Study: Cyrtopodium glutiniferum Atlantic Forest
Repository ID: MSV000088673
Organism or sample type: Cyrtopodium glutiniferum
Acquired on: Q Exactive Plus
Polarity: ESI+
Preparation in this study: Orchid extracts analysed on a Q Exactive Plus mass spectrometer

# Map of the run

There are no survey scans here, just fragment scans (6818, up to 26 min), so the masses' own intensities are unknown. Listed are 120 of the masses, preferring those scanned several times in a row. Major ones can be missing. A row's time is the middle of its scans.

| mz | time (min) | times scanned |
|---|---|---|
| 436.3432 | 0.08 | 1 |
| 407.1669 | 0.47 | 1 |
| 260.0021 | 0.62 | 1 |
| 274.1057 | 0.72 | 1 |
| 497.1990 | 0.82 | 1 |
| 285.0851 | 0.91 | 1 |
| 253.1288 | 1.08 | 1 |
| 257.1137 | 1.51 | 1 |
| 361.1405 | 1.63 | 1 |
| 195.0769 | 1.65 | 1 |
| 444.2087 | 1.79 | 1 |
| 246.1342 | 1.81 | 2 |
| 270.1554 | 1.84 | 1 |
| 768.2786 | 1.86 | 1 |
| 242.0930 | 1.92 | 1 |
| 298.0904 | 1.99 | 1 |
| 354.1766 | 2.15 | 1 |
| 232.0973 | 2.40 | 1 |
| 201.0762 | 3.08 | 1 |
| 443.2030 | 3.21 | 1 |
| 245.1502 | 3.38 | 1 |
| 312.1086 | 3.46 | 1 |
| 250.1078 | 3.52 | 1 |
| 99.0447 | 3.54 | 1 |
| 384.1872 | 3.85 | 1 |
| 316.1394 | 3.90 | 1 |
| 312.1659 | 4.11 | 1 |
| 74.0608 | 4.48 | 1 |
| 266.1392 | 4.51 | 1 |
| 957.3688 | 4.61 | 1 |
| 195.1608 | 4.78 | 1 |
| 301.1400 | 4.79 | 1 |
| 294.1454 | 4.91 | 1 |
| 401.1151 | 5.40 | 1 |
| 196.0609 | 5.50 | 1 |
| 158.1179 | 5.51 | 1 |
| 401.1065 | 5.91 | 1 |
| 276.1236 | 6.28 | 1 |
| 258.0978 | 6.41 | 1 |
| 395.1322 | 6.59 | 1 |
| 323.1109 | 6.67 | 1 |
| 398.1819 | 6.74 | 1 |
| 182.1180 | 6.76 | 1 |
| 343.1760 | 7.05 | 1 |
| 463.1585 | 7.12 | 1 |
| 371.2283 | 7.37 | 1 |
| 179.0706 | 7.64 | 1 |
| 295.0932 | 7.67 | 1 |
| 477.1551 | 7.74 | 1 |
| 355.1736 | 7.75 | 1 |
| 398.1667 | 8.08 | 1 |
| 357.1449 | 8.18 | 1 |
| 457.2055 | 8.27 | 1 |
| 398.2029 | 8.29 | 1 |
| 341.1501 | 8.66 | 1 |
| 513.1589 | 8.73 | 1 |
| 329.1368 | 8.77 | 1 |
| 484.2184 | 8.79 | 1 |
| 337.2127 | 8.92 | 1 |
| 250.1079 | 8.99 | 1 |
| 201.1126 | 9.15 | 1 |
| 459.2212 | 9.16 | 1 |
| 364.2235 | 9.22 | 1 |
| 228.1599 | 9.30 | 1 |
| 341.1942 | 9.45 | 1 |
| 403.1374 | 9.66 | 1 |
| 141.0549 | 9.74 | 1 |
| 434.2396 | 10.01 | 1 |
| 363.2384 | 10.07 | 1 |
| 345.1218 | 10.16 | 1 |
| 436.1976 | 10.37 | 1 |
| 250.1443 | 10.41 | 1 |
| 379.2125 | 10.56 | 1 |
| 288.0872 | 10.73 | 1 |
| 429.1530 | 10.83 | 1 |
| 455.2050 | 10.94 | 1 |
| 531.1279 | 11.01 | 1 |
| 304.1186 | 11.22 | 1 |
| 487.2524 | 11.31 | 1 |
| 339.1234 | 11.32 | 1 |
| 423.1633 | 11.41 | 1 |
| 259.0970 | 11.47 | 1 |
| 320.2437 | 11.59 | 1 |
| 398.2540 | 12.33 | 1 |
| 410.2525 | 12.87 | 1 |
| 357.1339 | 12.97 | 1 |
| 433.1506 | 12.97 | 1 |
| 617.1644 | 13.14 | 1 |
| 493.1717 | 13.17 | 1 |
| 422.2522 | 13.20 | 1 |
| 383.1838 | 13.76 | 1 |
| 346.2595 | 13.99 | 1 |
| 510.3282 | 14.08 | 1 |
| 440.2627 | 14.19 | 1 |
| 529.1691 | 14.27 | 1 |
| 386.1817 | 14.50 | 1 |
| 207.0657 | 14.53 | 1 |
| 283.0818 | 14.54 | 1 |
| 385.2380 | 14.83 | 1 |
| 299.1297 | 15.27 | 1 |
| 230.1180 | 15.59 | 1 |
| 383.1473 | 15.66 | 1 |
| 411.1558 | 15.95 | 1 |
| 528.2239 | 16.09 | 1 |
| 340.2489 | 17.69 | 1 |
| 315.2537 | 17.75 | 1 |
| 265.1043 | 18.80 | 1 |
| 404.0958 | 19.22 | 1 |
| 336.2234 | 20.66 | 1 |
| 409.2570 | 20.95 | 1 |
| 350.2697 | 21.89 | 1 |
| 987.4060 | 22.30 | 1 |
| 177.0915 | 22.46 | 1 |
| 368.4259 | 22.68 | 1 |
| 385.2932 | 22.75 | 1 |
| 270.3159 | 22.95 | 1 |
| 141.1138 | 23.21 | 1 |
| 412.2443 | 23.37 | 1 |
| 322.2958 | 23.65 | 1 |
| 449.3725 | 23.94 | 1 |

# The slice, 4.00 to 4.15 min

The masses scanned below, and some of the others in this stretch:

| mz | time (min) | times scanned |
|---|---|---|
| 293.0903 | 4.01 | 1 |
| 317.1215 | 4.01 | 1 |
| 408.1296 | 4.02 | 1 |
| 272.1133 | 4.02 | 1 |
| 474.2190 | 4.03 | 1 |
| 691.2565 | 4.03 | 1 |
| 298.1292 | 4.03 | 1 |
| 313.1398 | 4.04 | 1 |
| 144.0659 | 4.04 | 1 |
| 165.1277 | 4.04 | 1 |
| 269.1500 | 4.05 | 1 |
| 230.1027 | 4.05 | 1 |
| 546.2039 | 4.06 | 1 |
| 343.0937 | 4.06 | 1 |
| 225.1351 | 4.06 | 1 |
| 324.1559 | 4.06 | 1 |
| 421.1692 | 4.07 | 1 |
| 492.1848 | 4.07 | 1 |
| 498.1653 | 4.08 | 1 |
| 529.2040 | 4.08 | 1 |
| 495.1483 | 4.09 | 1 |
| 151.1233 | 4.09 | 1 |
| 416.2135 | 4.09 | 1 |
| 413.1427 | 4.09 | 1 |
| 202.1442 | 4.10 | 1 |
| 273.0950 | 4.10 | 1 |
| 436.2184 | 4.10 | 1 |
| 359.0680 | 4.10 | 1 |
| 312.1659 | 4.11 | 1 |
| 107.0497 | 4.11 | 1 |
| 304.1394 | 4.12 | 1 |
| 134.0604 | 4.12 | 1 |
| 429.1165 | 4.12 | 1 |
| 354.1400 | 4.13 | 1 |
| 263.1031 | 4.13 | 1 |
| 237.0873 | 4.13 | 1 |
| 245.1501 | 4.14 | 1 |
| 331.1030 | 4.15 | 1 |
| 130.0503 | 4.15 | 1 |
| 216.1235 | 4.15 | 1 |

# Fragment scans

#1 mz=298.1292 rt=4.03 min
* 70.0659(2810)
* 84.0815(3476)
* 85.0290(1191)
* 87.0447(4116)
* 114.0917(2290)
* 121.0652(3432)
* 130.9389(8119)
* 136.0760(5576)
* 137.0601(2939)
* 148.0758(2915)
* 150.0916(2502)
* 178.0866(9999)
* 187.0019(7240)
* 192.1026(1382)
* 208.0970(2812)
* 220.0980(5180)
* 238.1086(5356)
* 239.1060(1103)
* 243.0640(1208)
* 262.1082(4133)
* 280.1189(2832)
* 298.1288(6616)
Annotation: The ion is C14H20NO6+. (p = 0.98).
Fragment ions: m/z 298.1288 precursor; m/z 280.1189 C14H18NO5+; m/z 262.1082 C14H16NO4+; m/z 238.1086 C12H16NO4+; m/z 220.0980 C12H14NO3+; m/z 208.0970 C11H14NO3+; m/z 192.1026 C11H14NO2+; m/z 178.0866 C10H12NO2+; m/z 150.0916 C9H12NO+; m/z 148.0758 C9H10NO+; m/z 137.0601 C8H9O2+; m/z 136.0760 C8H10NO+; m/z 121.0652 C8H9O+; m/z 114.0917 C6H12NO+; m/z 87.0447 C4H7O2+; m/z 85.0290 C4H5O2+; m/z 84.0815 C5H10N+; m/z 70.0659 C4H8N+
Structure candidates for C14H19NO6 [M+H]+, most likely first: COc1ccc(C=NC2C(O)OC(CO)C(O)C2O)cc1 (12%); not listed (88%)

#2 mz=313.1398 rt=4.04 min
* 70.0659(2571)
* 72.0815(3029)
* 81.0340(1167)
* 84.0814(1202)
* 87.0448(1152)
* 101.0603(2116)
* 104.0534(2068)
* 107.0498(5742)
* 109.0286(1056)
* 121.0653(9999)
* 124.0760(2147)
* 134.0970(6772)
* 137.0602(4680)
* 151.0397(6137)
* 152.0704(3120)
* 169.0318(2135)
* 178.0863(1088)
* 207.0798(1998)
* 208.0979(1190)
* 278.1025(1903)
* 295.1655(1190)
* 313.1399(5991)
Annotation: The ion is C14H21N2O6+. Another ion of the same compound would help confirm this. (p = 0.94).
Fragment ions: m/z 313.1399 precursor; m/z 208.0979 C11H14NO3+; m/z 178.0863 C10H12NO2+; m/z 152.0704 C8H10NO2+; m/z 151.0397 C8H7O3+; m/z 137.0602 C8H9O2+; m/z 134.0970 C9H12N+; m/z 124.0760 C7H10NO+; m/z 121.0653 C8H9O+; m/z 109.0286 C6H5O2+; m/z 107.0498 C7H7O+; m/z 101.0603 C5H9O2+; m/z 87.0448 C4H7O2+; m/z 84.0814 C5H10N+; m/z 81.0340 C5H5O+; m/z 72.0815 C4H10N+; m/z 70.0659 C4H8N+

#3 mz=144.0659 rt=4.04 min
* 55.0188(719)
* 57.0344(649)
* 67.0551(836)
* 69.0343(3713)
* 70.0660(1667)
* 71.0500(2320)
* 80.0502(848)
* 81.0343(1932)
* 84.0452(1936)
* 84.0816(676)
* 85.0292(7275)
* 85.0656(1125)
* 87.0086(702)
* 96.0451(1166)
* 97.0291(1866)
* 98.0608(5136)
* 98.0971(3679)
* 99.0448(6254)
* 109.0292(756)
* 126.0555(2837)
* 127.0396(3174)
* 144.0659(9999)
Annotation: The ion is C6H10NO3+. (p = 0.99).
Fragment ions: m/z 144.0659 precursor; m/z 127.0396 C6H7O3+; m/z 126.0555 C6H8NO2+; m/z 109.0292 C6H5O2+; m/z 99.0448 C5H7O2+; m/z 98.0608 C5H8NO+; m/z 97.0291 C5H5O2+; m/z 96.0451 C5H6NO+; m/z 87.0086 C3H3O3+; m/z 85.0656 C5H9O+; m/z 85.0292 C4H5O2+; m/z 84.0452 C4H6NO+; m/z 81.0343 C5H5O+; m/z 80.0502 C5H6N+; m/z 71.0500 C4H7O+; m/z 70.0660 C4H8N+; m/z 69.0343 C4H5O+; m/z 67.0551 C5H7+; m/z 57.0344 C3H5O+; m/z 55.0188 C3H3O+

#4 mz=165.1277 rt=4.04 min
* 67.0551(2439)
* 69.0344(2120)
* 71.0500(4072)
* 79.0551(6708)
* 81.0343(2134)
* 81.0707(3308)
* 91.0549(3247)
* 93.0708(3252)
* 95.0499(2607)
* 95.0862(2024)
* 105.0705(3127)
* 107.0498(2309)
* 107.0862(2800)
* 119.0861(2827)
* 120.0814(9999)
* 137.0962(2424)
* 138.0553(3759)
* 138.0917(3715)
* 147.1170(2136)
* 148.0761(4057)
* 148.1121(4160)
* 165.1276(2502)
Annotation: Precursor loses H2O to 147.1170, C2H4 to 137.0962, C2H6O to 119.0861. Fragments with one fitting formula: 120.0814 C8H10N+, 119.0861 C9H11+, 107.0862 C8H11+, 107.0498 C7H7O+, 105.0705 C8H9+, 95.0862 C7H11+, 95.0499 C6H7O+, 93.0708 C7H9+, 91.0549 C7H7+, 81.0707 C6H9+, 81.0343 C5H5O+, 79.0551 C6H7+, 71.0500 C4H7O+. Possible markers: 120.0814 (phenylalanine immonium), 91.0549 (benzyl or tropylium). No confident formula. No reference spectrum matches.

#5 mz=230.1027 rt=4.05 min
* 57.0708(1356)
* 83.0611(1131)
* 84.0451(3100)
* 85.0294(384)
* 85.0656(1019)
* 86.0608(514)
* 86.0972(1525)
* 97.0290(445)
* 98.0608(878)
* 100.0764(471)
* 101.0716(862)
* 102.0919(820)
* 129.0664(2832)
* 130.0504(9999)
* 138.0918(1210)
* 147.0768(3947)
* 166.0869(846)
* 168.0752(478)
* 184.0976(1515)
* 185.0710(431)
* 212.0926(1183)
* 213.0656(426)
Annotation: Ion formula probably C10H16NO5+. (p = 0.79).
Fragment ions: m/z 212.0926 C10H14NO4+; m/z 184.0976 C9H14NO3+; m/z 166.0869 C9H12NO2+; m/z 138.0918 C8H12NO+; m/z 130.0504 C5H8NO3+; m/z 102.0919 C5H12NO+; m/z 100.0764 C5H10NO+; m/z 98.0608 C5H8NO+; m/z 97.0290 C5H5O2+; m/z 86.0972 C5H12N+; m/z 86.0608 C4H8NO+; m/z 85.0656 C5H9O+; m/z 84.0451 C4H6NO+; m/z 57.0708 C4H9+

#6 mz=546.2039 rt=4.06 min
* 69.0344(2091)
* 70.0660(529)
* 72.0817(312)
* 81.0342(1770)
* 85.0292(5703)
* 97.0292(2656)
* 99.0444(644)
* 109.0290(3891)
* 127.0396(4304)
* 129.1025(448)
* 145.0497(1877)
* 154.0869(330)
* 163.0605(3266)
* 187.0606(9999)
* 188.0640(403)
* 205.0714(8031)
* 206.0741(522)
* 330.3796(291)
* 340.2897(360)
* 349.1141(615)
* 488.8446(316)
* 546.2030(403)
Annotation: C20H36NO16+; most likely C20H32O16 as [M+NH4]+. No structure assigned. (p = 0.93).
Fragment ions: m/z 546.2030 precursor; m/z 349.1141 C14H21O10+; m/z 205.0714 C8H13O6+; m/z 187.0606 C8H11O5+; m/z 163.0605 C6H11O5+; m/z 145.0497 C6H9O4+; m/z 127.0396 C6H7O3+; m/z 109.0290 C6H5O2+; m/z 99.0444 C5H7O2+; m/z 97.0292 C5H5O2+; m/z 85.0292 C4H5O2+; m/z 81.0342 C5H5O+; m/z 69.0344 C4H5O+

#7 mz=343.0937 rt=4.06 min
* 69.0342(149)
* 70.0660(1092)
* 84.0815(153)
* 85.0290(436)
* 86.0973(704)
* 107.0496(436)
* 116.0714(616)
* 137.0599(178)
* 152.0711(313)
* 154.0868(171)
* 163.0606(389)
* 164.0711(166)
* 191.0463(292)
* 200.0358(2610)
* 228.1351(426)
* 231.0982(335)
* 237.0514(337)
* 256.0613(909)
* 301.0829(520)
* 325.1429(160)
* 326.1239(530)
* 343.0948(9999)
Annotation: C12H20N2NaO6S+; most likely C12H20N2O6S as [M+Na]+. No structure assigned. (p = 0.86). Class: Carboxylic acids and derivatives. Another ion of the same compound would help confirm this.
Fragment ions: m/z 343.0948 precursor; m/z 231.0982 C9H15N2O5+; m/z 200.0358 C6H11NNaO3S+; m/z 164.0711 C9H10NO2+; m/z 163.0606 C6H11O5+; m/z 154.0868 C8H12NO2+; m/z 152.0711 C8H10NO2+; m/z 137.0599 C8H9O2+; m/z 116.0714 C5H10NO2+; m/z 107.0496 C7H7O+; m/z 86.0973 C5H12N+; m/z 85.0290 C4H5O2+; m/z 84.0815 C5H10N+; m/z 70.0660 C4H8N+; m/z 69.0342 C4H5O+

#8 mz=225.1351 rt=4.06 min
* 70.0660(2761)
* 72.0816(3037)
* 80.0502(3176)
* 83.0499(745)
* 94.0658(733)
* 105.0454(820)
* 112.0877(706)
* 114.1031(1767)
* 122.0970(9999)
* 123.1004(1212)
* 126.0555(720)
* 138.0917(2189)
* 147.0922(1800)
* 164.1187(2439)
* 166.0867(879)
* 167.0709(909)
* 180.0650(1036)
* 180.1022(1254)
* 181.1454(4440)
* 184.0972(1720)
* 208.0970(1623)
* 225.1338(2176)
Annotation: Ion formula probably C10H17N4O2+. This spectrum alone may not be enough to confirm it. (p = 0.82).
Fragment ions: m/z 225.1338 precursor; m/z 184.0972 C7H12N4O2+•; m/z 181.1454 C9H17N4+; m/z 166.0867 C9H12NO2+; m/z 164.1187 C9H14N3+; m/z 147.0922 C9H11N2+; m/z 138.0917 C8H12NO+; m/z 126.0555 C6H8NO2+; m/z 122.0970 C8H12N+; m/z 114.1031 C5H12N3+; m/z 112.0877 C5H10N3+; m/z 105.0454 C6H5N2+; m/z 94.0658 C6H8N+; m/z 83.0499 C5H7O+; m/z 80.0502 C5H6N+; m/z 72.0816 C4H10N+; m/z 70.0660 C4H8N+

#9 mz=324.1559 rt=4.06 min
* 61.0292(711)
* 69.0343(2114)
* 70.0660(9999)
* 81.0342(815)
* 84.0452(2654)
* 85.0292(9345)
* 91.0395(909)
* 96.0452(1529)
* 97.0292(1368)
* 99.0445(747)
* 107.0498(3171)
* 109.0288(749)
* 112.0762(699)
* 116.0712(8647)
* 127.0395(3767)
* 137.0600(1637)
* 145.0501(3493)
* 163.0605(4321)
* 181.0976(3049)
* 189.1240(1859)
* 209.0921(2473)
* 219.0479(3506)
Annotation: C15H22N3O5+; most likely C15H21N3O5 as [M+H]+. No structure assigned. (p = 0.83).
Fragment ions: m/z 189.1240 C8H17N2O3+; m/z 181.0976 C9H13N2O2+; m/z 163.0605 C6H11O5+; m/z 145.0501 C6H9O4+; m/z 137.0600 C8H9O2+; m/z 127.0395 C6H7O3+; m/z 116.0712 C5H10NO2+; m/z 112.0762 C6H10NO+; m/z 109.0288 C6H5O2+; m/z 107.0498 C7H7O+; m/z 99.0445 C5H7O2+; m/z 97.0292 C5H5O2+; m/z 96.0452 C5H6NO+; m/z 91.0395 C3H7O3+; m/z 85.0292 C4H5O2+; m/z 84.0452 C4H6NO+; m/z 81.0342 C5H5O+; m/z 70.0660 C4H8N+; m/z 69.0343 C4H5O+; m/z 61.0292 C2H5O2+
Structure candidates for C15H21N3O5 [M+H]+, most likely first: O=C1CCC(C(=O)N2CCCC2C(=O)N2CCCC2C(=O)O)N1 (in silico) (17%); not listed (83%)

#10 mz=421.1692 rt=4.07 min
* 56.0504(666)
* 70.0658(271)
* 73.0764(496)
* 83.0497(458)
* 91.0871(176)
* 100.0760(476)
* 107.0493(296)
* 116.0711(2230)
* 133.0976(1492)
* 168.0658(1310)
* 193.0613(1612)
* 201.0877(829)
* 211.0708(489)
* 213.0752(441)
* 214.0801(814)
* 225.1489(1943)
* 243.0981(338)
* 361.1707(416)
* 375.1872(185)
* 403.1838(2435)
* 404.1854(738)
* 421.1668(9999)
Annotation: Fragments with one fitting formula: 133.0976 C5H13N2O2+, 116.0711 C5H10NO2+, 107.0493 C7H7O+, 100.0760 C5H10NO+, 91.0871 C3H11N2O+, 83.0497 C5H7O+, 73.0764 C3H9N2+, 70.0658 C4H8N+. No confident formula. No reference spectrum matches.

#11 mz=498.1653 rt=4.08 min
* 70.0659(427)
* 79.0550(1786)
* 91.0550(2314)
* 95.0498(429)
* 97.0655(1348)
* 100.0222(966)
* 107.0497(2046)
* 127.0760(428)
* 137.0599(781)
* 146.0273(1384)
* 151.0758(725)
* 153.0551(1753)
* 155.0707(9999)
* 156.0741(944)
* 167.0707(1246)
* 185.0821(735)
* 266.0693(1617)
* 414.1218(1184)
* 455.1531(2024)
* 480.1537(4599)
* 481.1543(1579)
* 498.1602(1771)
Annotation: Fragments with one fitting formula: 155.0707 C8H11O3+, 153.0551 C8H9O3+, 107.0497 C7H7O+, 97.0655 C6H9O+, 91.0550 C7H7+, 79.0550 C6H7+. Possible markers: 91.0550 (benzyl or tropylium). No confident formula. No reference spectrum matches.

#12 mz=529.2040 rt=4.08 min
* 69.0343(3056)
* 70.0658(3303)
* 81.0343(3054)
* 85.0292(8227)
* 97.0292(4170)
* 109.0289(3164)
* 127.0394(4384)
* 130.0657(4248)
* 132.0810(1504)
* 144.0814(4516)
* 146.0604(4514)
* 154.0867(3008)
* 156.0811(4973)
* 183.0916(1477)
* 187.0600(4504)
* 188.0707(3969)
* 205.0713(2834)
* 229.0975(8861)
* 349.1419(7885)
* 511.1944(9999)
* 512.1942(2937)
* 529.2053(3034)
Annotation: C23H33N2O12+; most likely C23H32N2O12 as [M+H]+. No structure assigned. (p = 0.97).
Fragment ions: m/z 529.2053 precursor; m/z 511.1944 C23H31N2O11+; m/z 349.1419 C17H21N2O6+; m/z 229.0975 C13H13N2O2+; m/z 205.0713 C8H13O6+; m/z 188.0707 C11H10NO2+; m/z 156.0811 C11H10N+; m/z 154.0867 C8H12NO2+; m/z 146.0604 C9H8NO+; m/z 144.0814 C10H10N+; m/z 132.0810 C9H10N+; m/z 130.0657 C9H8N+; m/z 127.0394 C6H7O3+; m/z 109.0289 C6H5O2+; m/z 97.0292 C5H5O2+; m/z 85.0292 C4H5O2+; m/z 81.0343 C5H5O+; m/z 70.0658 C4H8N+; m/z 69.0343 C4H5O+

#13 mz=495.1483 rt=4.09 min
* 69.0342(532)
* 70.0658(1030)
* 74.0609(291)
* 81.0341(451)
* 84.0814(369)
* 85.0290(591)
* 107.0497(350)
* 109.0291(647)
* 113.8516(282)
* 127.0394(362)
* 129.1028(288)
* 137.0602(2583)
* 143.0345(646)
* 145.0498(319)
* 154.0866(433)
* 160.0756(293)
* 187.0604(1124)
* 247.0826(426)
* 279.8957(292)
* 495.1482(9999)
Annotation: Fragments with one fitting formula: 154.0866 C8H12NO2+, 143.0345 C6H7O4+, 129.1028 C6H13N2O+, 127.0394 C6H7O3+, 109.0291 C6H5O2+, 107.0497 C7H7O+, 85.0290 C4H5O2+, 84.0814 C5H10N+, 81.0341 C5H5O+, 74.0609 C3H8NO+, 70.0658 C4H8N+, 69.0342 C4H5O+. Possible markers: 70.0658 (proline immonium). No confident formula. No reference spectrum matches.

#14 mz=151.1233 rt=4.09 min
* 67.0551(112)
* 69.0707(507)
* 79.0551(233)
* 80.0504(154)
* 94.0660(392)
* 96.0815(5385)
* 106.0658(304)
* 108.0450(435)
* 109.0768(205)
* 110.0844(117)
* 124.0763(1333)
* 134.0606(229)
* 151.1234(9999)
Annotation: The ion is C9H15N2+. (p = 0.98).
Fragment ions: m/z 151.1234 precursor; m/z 106.0658 C7H8N+; m/z 96.0815 C6H10N+; m/z 94.0660 C6H8N+; m/z 79.0551 C6H7+; m/z 69.0707 C5H9+

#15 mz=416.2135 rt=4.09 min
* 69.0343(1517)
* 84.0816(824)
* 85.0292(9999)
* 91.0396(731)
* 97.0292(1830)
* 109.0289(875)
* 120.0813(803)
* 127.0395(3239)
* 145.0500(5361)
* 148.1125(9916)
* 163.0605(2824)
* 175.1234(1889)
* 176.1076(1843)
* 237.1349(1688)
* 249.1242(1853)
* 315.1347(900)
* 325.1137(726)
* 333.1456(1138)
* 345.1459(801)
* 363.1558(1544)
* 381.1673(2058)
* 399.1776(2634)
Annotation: The ion is C16H34NO11+. (p = 0.99).
Fragment ions: m/z 237.1349 C10H21O6+; m/z 176.1076 C11H14NO+; m/z 163.0605 C6H11O5+; m/z 145.0500 C6H9O4+; m/z 127.0395 C6H7O3+; m/z 109.0289 C6H5O2+; m/z 97.0292 C5H5O2+; m/z 91.0396 C3H7O3+; m/z 85.0292 C4H5O2+; m/z 69.0343 C4H5O+

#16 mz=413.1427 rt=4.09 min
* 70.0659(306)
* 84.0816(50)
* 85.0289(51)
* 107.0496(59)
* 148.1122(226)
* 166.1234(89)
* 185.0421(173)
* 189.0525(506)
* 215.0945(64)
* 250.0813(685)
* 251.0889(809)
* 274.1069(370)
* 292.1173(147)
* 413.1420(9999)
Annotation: Fragments with one fitting formula: 166.1234 C10H16NO+, 107.0496 C7H7O+, 85.0289 C4H5O2+, 84.0816 C5H10N+, 70.0659 C4H8N+. Possible markers: 70.0659 (proline immonium). No confident formula. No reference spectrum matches.

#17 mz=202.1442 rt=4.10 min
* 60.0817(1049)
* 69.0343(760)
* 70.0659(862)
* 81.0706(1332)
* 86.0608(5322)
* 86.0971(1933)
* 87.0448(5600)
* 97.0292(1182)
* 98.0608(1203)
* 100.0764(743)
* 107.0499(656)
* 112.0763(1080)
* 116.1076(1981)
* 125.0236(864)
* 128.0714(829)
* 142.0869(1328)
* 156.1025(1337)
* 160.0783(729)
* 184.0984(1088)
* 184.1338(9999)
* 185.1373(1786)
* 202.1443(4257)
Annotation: C10H20NO3+; most likely C10H19NO3 as [M+H]+. No structure assigned. (p = 0.84).
Fragment ions: m/z 202.1443 precursor; m/z 184.1338 C10H18NO2+; m/z 156.1025 C8H14NO2+; m/z 142.0869 C7H12NO2+; m/z 128.0714 C6H10NO2+; m/z 116.1076 C6H14NO+; m/z 112.0763 C6H10NO+; m/z 107.0499 C7H7O+; m/z 100.0764 C5H10NO+; m/z 98.0608 C5H8NO+; m/z 97.0292 C5H5O2+; m/z 87.0448 C4H7O2+; m/z 86.0971 C5H12N+; m/z 86.0608 C4H8NO+; m/z 81.0706 C6H9+; m/z 70.0659 C4H8N+; m/z 69.0343 C4H5O+; m/z 60.0817 C3H10N+

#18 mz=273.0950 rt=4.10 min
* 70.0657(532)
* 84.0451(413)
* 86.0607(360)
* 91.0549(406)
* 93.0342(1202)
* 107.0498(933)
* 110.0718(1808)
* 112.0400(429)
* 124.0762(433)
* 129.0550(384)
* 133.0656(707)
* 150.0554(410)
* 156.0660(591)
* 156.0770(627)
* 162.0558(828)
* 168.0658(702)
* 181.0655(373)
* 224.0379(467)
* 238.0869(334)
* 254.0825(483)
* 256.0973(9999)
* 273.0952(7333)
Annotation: Fragments with one fitting formula: 156.0660 C7H10NO3+, 110.0718 C5H8N3+, 107.0498 C7H7O+, 93.0342 C6H5O+, 70.0657 C4H8N+. Possible markers: 110.0718 (histidine immonium). No confident formula. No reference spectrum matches.

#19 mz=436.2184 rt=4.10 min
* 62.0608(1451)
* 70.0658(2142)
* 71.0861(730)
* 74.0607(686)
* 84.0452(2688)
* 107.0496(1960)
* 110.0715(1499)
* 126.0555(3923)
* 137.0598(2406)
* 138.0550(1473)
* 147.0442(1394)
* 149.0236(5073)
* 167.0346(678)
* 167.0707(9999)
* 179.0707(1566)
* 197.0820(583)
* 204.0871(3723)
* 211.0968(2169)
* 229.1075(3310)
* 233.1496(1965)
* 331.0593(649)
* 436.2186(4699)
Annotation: Fragments with one fitting formula: 126.0555 C6H8NO2+, 110.0715 C5H8N3+, 107.0496 C7H7O+, 84.0452 C4H6NO+, 74.0607 C3H8NO+, 71.0861 C5H11+, 70.0658 C4H8N+, 62.0608 C2H8NO+. Possible markers: 84.0452 (glutamate or glutamine fragment), 70.0658 (proline immonium). No confident formula. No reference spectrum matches.

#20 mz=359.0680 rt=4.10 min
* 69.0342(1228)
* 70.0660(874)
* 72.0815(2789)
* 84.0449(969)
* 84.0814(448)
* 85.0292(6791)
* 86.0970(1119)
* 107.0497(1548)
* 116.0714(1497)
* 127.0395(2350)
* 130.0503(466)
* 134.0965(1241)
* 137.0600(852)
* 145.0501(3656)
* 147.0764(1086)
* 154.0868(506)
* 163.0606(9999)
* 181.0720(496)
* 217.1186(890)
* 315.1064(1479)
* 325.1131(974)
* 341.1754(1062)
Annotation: Appears at about the same time as scan 7, and the two masses fit one molecule, C12H20N2O6S, as [M+Na]+ there and [M+K]+ here. Going by this scan only: Fragments with one fitting formula: 154.0868 C8H12NO2+, 145.0501 C6H9O4+, 127.0395 C6H7O3+, 116.0714 C5H10NO2+, 107.0497 C7H7O+, 86.0970 C5H12N+, 85.0292 C4H5O2+, 84.0449 C4H6NO+, 72.0815 C4H10N+, 69.0342 C4H5O+. Candidate ion formulas, none certain: C15H16N2NaO5S+ 0.17. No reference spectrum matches.

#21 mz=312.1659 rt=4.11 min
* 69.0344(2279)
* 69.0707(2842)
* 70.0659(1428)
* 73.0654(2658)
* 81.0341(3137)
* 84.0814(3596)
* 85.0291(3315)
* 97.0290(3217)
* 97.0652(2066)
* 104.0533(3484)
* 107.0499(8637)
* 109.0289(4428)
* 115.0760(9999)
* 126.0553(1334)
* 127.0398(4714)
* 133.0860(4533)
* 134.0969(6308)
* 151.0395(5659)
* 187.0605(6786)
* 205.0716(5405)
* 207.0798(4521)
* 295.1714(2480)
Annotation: The ion is C12H26NO8+. (p = 0.93).
Fragment ions: m/z 151.0395 C8H7O3+; m/z 133.0860 C6H13O3+; m/z 127.0398 C6H7O3+; m/z 115.0760 C6H11O2+; m/z 109.0289 C6H5O2+; m/z 107.0499 C7H7O+; m/z 97.0652 C6H9O+; m/z 97.0290 C5H5O2+; m/z 85.0291 C4H5O2+; m/z 81.0341 C5H5O+; m/z 73.0654 C4H9O+; m/z 69.0707 C5H9+; m/z 69.0344 C4H5O+

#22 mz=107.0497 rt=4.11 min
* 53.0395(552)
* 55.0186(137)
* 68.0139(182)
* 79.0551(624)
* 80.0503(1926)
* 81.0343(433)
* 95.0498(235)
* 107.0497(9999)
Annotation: The ion is C7H7O+.

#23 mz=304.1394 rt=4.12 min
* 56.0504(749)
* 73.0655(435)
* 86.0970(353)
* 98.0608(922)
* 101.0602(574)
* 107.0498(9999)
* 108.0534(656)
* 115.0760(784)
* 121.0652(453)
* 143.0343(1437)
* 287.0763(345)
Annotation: C13H22NO7+; most likely C13H18O7 as [M+NH4]+. No structure assigned. (p = 0.94). Class: Organooxygen compounds.
Fragment ions: m/z 143.0343 C6H7O4+; m/z 121.0652 C8H9O+; m/z 115.0760 C6H11O2+; m/z 107.0498 C7H7O+; m/z 101.0602 C5H9O2+; m/z 73.0655 C4H9O+
Structure candidates for C13H18O7 [M+NH4]+, most likely first: Salicin, OCc1ccccc1OC1OC(CO)C(O)C(O)C1O (25%); 2-hydroxybenzyl beta-d-glucopyranoside, OCC1OC(OCc2ccccc2O)C(O)C(O)C1O (3%); OCc1ccccc1OC1C(CO)OC(O)C(O)C1O (3%); not listed (69%)

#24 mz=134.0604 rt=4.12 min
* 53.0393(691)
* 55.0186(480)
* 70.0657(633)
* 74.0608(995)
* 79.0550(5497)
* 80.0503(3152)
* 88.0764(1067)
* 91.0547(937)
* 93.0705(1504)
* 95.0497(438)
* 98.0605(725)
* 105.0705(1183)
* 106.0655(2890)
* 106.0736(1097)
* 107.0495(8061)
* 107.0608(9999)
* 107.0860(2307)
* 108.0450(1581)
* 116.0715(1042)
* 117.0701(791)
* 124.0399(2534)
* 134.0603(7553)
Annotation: The ion is C8H8NO+. (p = 0.98).
Fragment ions: m/z 134.0603 precursor; m/z 108.0450 C6H6NO+; m/z 107.0495 C7H7O+; m/z 106.0655 C7H8N+; m/z 95.0497 C6H7O+; m/z 91.0547 C7H7+; m/z 80.0503 C5H6N+; m/z 79.0550 C6H7+; m/z 55.0186 C3H3O+; m/z 53.0393 C4H5+

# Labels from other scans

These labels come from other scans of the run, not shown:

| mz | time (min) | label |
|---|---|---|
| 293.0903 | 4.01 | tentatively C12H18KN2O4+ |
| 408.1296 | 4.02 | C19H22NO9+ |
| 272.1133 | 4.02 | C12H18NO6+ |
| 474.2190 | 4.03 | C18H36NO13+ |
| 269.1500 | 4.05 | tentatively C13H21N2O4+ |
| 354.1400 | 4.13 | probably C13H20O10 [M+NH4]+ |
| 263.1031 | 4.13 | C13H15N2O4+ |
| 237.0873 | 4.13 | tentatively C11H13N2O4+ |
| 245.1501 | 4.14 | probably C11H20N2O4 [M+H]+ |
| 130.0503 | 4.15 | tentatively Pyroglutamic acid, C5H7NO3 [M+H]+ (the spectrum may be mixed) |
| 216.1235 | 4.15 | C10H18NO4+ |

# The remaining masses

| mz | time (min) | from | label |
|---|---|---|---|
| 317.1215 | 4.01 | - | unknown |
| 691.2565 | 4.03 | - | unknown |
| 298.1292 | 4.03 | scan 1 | C14H20NO6+ |
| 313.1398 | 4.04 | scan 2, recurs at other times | probably C14H21N2O6+ (perhaps background, or a peak's tail) |
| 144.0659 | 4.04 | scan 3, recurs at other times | C6H10NO3+ (perhaps background, or a peak's tail) |
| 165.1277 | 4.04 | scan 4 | unknown |
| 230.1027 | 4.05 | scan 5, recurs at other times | tentatively C10H16NO5+ (perhaps background, or a peak's tail) |
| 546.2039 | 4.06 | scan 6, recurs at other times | probably C20H32O16 [M+NH4]+ (perhaps background, or a peak's tail) |
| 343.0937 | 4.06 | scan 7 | probably C12H20N2O6S [M+Na]+ |
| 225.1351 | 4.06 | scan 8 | tentatively C10H17N4O2+ |
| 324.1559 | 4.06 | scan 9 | probably C15H21N3O5 [M+H]+ |
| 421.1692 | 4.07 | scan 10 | unknown |
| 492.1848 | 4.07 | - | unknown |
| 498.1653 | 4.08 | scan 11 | unknown |
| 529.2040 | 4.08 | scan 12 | probably C23H32N2O12 [M+H]+ |
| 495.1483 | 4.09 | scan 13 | unknown |
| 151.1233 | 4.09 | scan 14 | C9H15N2+ |
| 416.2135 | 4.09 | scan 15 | C16H34NO11+ |
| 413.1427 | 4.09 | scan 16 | unknown |
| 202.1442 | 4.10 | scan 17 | probably C10H19NO3 [M+H]+ |
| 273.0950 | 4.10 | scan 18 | unknown |
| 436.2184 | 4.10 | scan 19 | unknown |
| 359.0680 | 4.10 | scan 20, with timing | probably [M+K]+ of the molecule that gives 343.0937 (C12H20N2O6S) |
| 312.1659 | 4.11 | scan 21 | C12H26NO8+ |
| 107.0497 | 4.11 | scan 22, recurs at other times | probably C7H7O+ (perhaps background, or a peak's tail) |
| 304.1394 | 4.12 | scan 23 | probably C13H18O7 [M+NH4]+ |
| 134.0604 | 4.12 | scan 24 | C8H8NO+ |
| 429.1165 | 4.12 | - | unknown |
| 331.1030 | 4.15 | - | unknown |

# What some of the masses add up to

- At 4.06 min, 2 masses probably come from one molecule, C12H20N2O6S: 343.0937 [M+Na]+ and 359.0680 [M+K]+.